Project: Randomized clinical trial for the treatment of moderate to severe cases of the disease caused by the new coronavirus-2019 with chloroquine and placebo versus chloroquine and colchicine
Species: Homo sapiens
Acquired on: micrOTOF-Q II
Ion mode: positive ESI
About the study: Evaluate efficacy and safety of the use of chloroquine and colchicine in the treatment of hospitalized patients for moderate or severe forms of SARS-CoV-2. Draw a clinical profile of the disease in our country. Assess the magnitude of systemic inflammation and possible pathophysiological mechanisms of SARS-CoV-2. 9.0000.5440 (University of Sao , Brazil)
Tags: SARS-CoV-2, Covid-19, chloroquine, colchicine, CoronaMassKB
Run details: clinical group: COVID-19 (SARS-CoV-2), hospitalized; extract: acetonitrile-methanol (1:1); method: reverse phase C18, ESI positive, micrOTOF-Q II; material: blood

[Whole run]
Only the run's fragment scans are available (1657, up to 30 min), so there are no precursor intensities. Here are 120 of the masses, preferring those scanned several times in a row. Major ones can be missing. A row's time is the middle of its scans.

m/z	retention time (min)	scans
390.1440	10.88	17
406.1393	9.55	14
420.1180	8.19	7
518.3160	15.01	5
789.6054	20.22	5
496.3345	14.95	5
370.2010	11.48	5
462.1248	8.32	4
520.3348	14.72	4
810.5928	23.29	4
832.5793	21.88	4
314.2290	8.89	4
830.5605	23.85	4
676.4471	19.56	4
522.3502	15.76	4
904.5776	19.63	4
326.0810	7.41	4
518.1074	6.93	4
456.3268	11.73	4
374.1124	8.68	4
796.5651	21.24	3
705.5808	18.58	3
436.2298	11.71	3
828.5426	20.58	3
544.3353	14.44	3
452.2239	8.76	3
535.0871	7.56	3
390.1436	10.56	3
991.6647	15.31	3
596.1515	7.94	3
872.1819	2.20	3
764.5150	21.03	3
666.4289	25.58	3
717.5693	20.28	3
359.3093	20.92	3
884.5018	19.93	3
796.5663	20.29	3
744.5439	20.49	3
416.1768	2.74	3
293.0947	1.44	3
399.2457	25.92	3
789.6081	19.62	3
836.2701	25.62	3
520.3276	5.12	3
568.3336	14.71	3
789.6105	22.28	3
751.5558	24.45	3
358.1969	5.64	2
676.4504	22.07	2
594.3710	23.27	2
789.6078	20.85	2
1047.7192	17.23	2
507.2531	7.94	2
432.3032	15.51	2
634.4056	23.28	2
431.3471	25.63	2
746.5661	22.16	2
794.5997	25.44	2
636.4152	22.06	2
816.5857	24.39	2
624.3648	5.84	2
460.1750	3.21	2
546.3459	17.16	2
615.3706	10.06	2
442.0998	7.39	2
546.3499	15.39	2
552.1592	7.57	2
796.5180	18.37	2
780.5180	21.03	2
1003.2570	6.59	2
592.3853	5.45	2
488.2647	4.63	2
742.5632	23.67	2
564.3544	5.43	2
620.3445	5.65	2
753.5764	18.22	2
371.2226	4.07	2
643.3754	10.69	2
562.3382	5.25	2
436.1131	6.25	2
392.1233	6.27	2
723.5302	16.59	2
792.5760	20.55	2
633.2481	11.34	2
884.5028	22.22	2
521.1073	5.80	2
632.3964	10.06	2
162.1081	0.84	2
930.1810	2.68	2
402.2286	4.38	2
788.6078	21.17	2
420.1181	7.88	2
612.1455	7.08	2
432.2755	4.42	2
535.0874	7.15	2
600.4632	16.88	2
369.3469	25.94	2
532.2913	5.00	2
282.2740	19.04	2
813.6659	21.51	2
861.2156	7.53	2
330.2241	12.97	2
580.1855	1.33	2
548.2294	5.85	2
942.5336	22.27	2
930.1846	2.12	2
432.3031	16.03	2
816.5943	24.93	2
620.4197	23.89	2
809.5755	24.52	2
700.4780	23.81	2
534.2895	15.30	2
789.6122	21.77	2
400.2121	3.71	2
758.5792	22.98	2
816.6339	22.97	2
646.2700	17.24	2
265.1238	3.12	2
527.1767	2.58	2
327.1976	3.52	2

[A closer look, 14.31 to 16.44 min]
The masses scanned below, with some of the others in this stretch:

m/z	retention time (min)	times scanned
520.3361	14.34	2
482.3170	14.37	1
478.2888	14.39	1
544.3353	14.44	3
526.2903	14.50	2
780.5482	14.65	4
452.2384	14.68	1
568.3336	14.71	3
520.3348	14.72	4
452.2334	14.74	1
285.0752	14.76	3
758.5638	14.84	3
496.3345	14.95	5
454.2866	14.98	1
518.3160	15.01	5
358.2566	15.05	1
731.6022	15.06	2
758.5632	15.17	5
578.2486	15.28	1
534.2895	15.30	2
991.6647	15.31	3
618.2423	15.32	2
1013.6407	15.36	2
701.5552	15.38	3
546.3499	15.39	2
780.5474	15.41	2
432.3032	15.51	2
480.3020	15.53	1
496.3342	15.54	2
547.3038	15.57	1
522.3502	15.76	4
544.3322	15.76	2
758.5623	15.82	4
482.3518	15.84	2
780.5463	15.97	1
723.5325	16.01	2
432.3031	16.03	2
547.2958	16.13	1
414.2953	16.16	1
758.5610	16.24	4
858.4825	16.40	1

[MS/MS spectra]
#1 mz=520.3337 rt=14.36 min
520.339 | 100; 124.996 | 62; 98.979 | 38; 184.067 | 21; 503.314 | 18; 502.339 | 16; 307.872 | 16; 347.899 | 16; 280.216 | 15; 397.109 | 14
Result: Ion formula probably C26H51NO7P+. A better scan would help confirm this. Much of the strong signal is not assigned to this ion.

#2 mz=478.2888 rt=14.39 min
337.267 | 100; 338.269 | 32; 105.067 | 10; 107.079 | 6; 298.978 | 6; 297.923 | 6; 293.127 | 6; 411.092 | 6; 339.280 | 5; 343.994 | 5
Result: Ion formula probably C23H45NO7P+. Confidence 0.81. Class: Glycerophospholipids.

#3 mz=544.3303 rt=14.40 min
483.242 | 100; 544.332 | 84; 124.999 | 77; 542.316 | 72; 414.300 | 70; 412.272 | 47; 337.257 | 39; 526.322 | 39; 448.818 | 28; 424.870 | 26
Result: Formula candidates: C26H52NNaO7P+ 0.08. Losses from the precursor: H2O to 526.322.

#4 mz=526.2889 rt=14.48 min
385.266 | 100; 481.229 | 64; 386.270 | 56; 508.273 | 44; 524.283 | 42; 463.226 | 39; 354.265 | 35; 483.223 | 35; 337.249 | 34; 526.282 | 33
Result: Ion formula probably C27H45NO7P+. A better scan would help confirm this.

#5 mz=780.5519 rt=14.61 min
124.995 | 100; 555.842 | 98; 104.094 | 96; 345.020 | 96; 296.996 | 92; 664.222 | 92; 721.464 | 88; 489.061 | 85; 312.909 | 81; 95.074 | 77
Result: Ion formula probably C42H80NNaO8P+. Another ion of the same compound would help confirm this.

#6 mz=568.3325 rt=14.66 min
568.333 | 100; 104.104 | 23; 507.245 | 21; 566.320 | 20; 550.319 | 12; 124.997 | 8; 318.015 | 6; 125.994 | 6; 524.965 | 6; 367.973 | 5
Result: Ion formula probably C30H51NO7P+. A better scan would help confirm this.

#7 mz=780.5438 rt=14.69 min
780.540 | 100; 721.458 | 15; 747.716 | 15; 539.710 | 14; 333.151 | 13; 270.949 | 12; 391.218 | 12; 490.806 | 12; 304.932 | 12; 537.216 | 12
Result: Ion formula probably C42H80NNaO8P+. Another ion of the same compound would help confirm this.

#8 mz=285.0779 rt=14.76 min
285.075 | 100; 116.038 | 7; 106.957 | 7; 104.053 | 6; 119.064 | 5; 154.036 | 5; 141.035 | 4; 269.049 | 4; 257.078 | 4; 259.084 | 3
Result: Ion formula probably C16H14ClN2O+.

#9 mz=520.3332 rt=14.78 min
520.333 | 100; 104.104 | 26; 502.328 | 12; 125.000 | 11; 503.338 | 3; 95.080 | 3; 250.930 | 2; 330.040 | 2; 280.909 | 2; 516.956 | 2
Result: Composition C26H51NO7P+; not identified further. A better scan would help confirm this.

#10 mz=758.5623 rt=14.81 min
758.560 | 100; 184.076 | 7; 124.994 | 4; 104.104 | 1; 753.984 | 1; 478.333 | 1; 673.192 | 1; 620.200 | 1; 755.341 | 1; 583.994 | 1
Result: A weak lead: PC 34:2, C42H80NO8P, [M+H]+.

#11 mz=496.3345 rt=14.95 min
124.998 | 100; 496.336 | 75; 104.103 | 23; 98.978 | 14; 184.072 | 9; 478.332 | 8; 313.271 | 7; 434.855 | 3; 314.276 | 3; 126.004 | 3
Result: Ion formula probably C24H51NO7P+. A better scan would help confirm this. Much of the strong signal is not assigned to this ion.

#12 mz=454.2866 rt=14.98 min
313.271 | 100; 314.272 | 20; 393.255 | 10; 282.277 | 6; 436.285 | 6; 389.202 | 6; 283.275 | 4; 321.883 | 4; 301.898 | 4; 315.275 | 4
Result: Composition C21H45NO7P+; not identified further. Confidence 0.95. Class: Glycerophospholipids. A better scan would help confirm this.
Peaks:
  282.277 C18H36NO+
  313.271 C19H37O3+
  436.285 C21H43NO6P+ loss of H2O

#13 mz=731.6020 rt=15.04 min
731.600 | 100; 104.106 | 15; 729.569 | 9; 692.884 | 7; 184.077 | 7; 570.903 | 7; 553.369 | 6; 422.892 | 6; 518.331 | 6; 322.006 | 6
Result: Ion formula probably C41H84N2O6P+.

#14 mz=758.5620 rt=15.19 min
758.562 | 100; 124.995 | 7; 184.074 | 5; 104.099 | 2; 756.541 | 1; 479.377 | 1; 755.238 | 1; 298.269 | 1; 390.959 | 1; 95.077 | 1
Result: Composition C42H81NO8P+; not identified further.

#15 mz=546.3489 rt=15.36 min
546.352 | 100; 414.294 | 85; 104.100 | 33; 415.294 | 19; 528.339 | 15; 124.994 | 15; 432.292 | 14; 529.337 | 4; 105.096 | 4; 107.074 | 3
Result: Ion formula probably C26H54NNaO7P+. A better scan would help confirm this.

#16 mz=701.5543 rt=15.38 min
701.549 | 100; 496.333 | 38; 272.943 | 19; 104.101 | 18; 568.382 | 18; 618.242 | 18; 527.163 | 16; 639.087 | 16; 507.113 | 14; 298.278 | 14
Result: Ion formula probably C39H78N2O6P+. A better scan would help confirm this. Much of the strong signal is not assigned to this ion.

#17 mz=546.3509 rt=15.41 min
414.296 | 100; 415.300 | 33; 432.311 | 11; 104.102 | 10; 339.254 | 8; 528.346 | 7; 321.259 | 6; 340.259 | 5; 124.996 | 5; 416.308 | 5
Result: A weak lead: LPC 18:0, C26H54NO7P, [M+Na]+. A better scan would help confirm this. Confidence 0.53.
Peaks:
  339.254 C20H35O4+

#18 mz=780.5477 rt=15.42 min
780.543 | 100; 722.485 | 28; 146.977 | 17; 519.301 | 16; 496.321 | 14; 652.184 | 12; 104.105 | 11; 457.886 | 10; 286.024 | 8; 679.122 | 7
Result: A weak lead: PC 34:2, C42H80NO8P, [M+Na]+.

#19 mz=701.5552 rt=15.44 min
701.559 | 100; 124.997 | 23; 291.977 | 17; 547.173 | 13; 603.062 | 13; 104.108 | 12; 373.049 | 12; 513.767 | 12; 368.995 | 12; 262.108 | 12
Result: A weak lead: SM 34:2;O2, C39H77N2O6P, [M+H]+.

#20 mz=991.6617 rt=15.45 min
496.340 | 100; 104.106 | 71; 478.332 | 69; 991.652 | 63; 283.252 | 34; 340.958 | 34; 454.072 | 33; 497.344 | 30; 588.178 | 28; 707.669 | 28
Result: Low-mass fragments fit 104.106 C5H14NO+.

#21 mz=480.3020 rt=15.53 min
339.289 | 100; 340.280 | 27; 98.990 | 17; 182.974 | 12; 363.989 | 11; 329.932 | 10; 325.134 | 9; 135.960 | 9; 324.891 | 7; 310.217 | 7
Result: A weak lead: LPE 18:1, C23H46NO7P, [M+H]+. A better scan would help confirm this. Confidence 0.61.
Peaks:
  339.289 C21H39O3+
  340.280 C20H38NO3+

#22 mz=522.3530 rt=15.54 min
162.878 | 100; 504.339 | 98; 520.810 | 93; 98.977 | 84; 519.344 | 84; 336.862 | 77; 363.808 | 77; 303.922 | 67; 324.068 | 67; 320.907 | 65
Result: Ion formula probably C26H53NO7P+. Much of the strong signal is not assigned to this ion.

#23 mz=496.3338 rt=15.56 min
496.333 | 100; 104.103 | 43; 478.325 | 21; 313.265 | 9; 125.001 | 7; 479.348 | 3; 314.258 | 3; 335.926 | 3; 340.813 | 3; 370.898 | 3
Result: Ion formula probably C24H51NO7P+.

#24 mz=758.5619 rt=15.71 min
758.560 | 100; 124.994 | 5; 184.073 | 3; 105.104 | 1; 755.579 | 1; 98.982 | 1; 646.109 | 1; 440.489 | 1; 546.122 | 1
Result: Composition C42H81NO8P+; not identified further.

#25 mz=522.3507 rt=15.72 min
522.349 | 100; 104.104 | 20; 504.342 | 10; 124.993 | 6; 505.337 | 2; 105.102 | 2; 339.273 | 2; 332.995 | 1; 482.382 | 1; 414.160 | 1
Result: Ion formula probably C26H53NO7P+.

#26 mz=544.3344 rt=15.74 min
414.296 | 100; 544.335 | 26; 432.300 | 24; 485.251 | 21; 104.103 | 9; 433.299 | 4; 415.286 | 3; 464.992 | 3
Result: A weak lead: LPC 18:1, C26H52NO7P, [M+Na]+. A better scan would help confirm this. Confidence 0.62.
Peaks:
  433.299 C21H47NaO5P+
  544.335 C26H52NNaO7P+ precursor

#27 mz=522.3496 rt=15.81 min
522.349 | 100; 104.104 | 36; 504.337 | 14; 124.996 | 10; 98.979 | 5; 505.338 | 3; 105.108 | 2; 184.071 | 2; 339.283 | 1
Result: Comes out with scan 26, and together they fit one molecule, C26H52NO7P, as [M+Na]+ there and [M+H]+ here. So this ion is probably C26H53NO7P+.

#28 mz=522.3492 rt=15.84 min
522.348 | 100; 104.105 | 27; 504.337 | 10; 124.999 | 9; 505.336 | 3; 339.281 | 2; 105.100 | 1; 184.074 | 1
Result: Comes out with scan 26, and together they fit one molecule, C26H52NO7P, as [M+Na]+ there and [M+H]+ here. So this ion is probably C26H53NO7P+.

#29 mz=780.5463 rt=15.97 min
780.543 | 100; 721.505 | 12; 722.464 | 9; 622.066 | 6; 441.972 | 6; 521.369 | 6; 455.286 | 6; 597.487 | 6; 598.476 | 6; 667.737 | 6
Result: Ion formula probably C42H80NNaO8P+. Another ion of the same compound would help confirm this.

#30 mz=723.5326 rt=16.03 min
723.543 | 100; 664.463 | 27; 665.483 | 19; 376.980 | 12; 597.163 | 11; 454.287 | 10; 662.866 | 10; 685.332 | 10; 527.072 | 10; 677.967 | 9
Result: Ion formula probably C39H77N2NaO6P+. Another ion of the same compound would help confirm this.

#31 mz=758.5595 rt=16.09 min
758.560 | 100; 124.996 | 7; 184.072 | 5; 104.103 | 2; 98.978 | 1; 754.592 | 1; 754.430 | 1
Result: Composition C42H81NO8P+; not identified further.

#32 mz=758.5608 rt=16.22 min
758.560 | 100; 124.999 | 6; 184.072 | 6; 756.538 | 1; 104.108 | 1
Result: C42H81NO8P+; most likely C42H80NO8P as [M+H]+. No structure assigned. Confidence 0.72. Class: Glycerophospholipids.
Peaks:
  104.108 C5H14NO+
  124.999 C2H6O4P+
  184.072 C5H15NO4P+
  758.560 C42H81NO8P+ precursor

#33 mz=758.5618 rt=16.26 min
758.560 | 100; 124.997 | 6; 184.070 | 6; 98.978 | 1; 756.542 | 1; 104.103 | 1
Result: Ion formula probably C42H81NO8P+. A better scan would help confirm this.

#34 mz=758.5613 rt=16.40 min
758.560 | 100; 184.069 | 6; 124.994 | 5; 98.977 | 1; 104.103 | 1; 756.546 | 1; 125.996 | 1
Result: Composition C42H81NO8P+; not identified further.

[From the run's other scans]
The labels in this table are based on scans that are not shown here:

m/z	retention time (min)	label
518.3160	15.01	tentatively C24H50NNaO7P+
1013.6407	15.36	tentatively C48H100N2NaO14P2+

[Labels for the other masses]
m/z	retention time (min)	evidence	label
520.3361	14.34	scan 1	tentatively C26H51NO7P+ (the spectrum may be mixed)
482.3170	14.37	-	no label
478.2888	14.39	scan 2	tentatively C23H45NO7P+
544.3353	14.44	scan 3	no label
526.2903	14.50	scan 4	tentatively C27H45NO7P+
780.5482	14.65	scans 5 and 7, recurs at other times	tentatively C42H80NNaO8P+ (perhaps background, or a peak's tail)
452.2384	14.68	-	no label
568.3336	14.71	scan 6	tentatively C30H51NO7P+
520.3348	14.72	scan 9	probably C26H51NO7P+
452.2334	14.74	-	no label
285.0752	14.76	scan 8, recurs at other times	tentatively C16H14ClN2O+ (perhaps background, or a peak's tail)
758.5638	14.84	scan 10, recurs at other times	tentatively PC 34:2, C42H80NO8P [M+H]+ (perhaps background, or a peak's tail)
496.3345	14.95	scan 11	tentatively C24H51NO7P+ (the spectrum may be mixed)
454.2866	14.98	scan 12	probably C21H45NO7P+
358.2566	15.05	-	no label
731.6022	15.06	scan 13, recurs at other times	tentatively C41H84N2O6P+ (perhaps background, or a peak's tail)
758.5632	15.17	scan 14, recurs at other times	probably C42H81NO8P+ (perhaps background, or a peak's tail)
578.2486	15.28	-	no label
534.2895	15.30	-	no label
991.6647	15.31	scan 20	no label
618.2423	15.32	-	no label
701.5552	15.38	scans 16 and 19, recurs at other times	tentatively SM 34:2;O2, C39H77N2O6P [M+H]+ (perhaps background, or a peak's tail)
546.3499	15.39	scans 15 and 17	tentatively LPC 18:0, C26H54NO7P [M+Na]+
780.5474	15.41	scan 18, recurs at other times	tentatively PC 34:2, C42H80NO8P [M+Na]+ (perhaps background, or a peak's tail)
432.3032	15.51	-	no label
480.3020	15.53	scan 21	tentatively LPE 18:1, C23H46NO7P [M+H]+
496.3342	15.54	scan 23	tentatively C24H51NO7P+
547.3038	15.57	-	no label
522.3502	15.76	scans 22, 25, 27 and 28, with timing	probably [M+H]+ of the molecule that gives 544.3322 (tentatively LPC 18:1)
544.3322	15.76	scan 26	tentatively LPC 18:1, C26H52NO7P [M+Na]+
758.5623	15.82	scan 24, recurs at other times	probably C42H81NO8P+ (perhaps background, or a peak's tail)
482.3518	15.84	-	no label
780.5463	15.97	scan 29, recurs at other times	tentatively C42H80NNaO8P+ (perhaps background, or a peak's tail)
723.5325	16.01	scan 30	tentatively C39H77N2NaO6P+
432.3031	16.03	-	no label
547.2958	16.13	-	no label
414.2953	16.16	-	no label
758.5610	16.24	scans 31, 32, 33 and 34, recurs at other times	probably C42H80NO8P [M+H]+ (perhaps background, or a peak's tail)
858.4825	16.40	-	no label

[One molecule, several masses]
- At 15.76 min, 2 masses probably come from one molecule, tentatively LPC 18:1 (C26H52NO7P): 544.3322 [M+Na]+ and 522.3502 [M+H]+.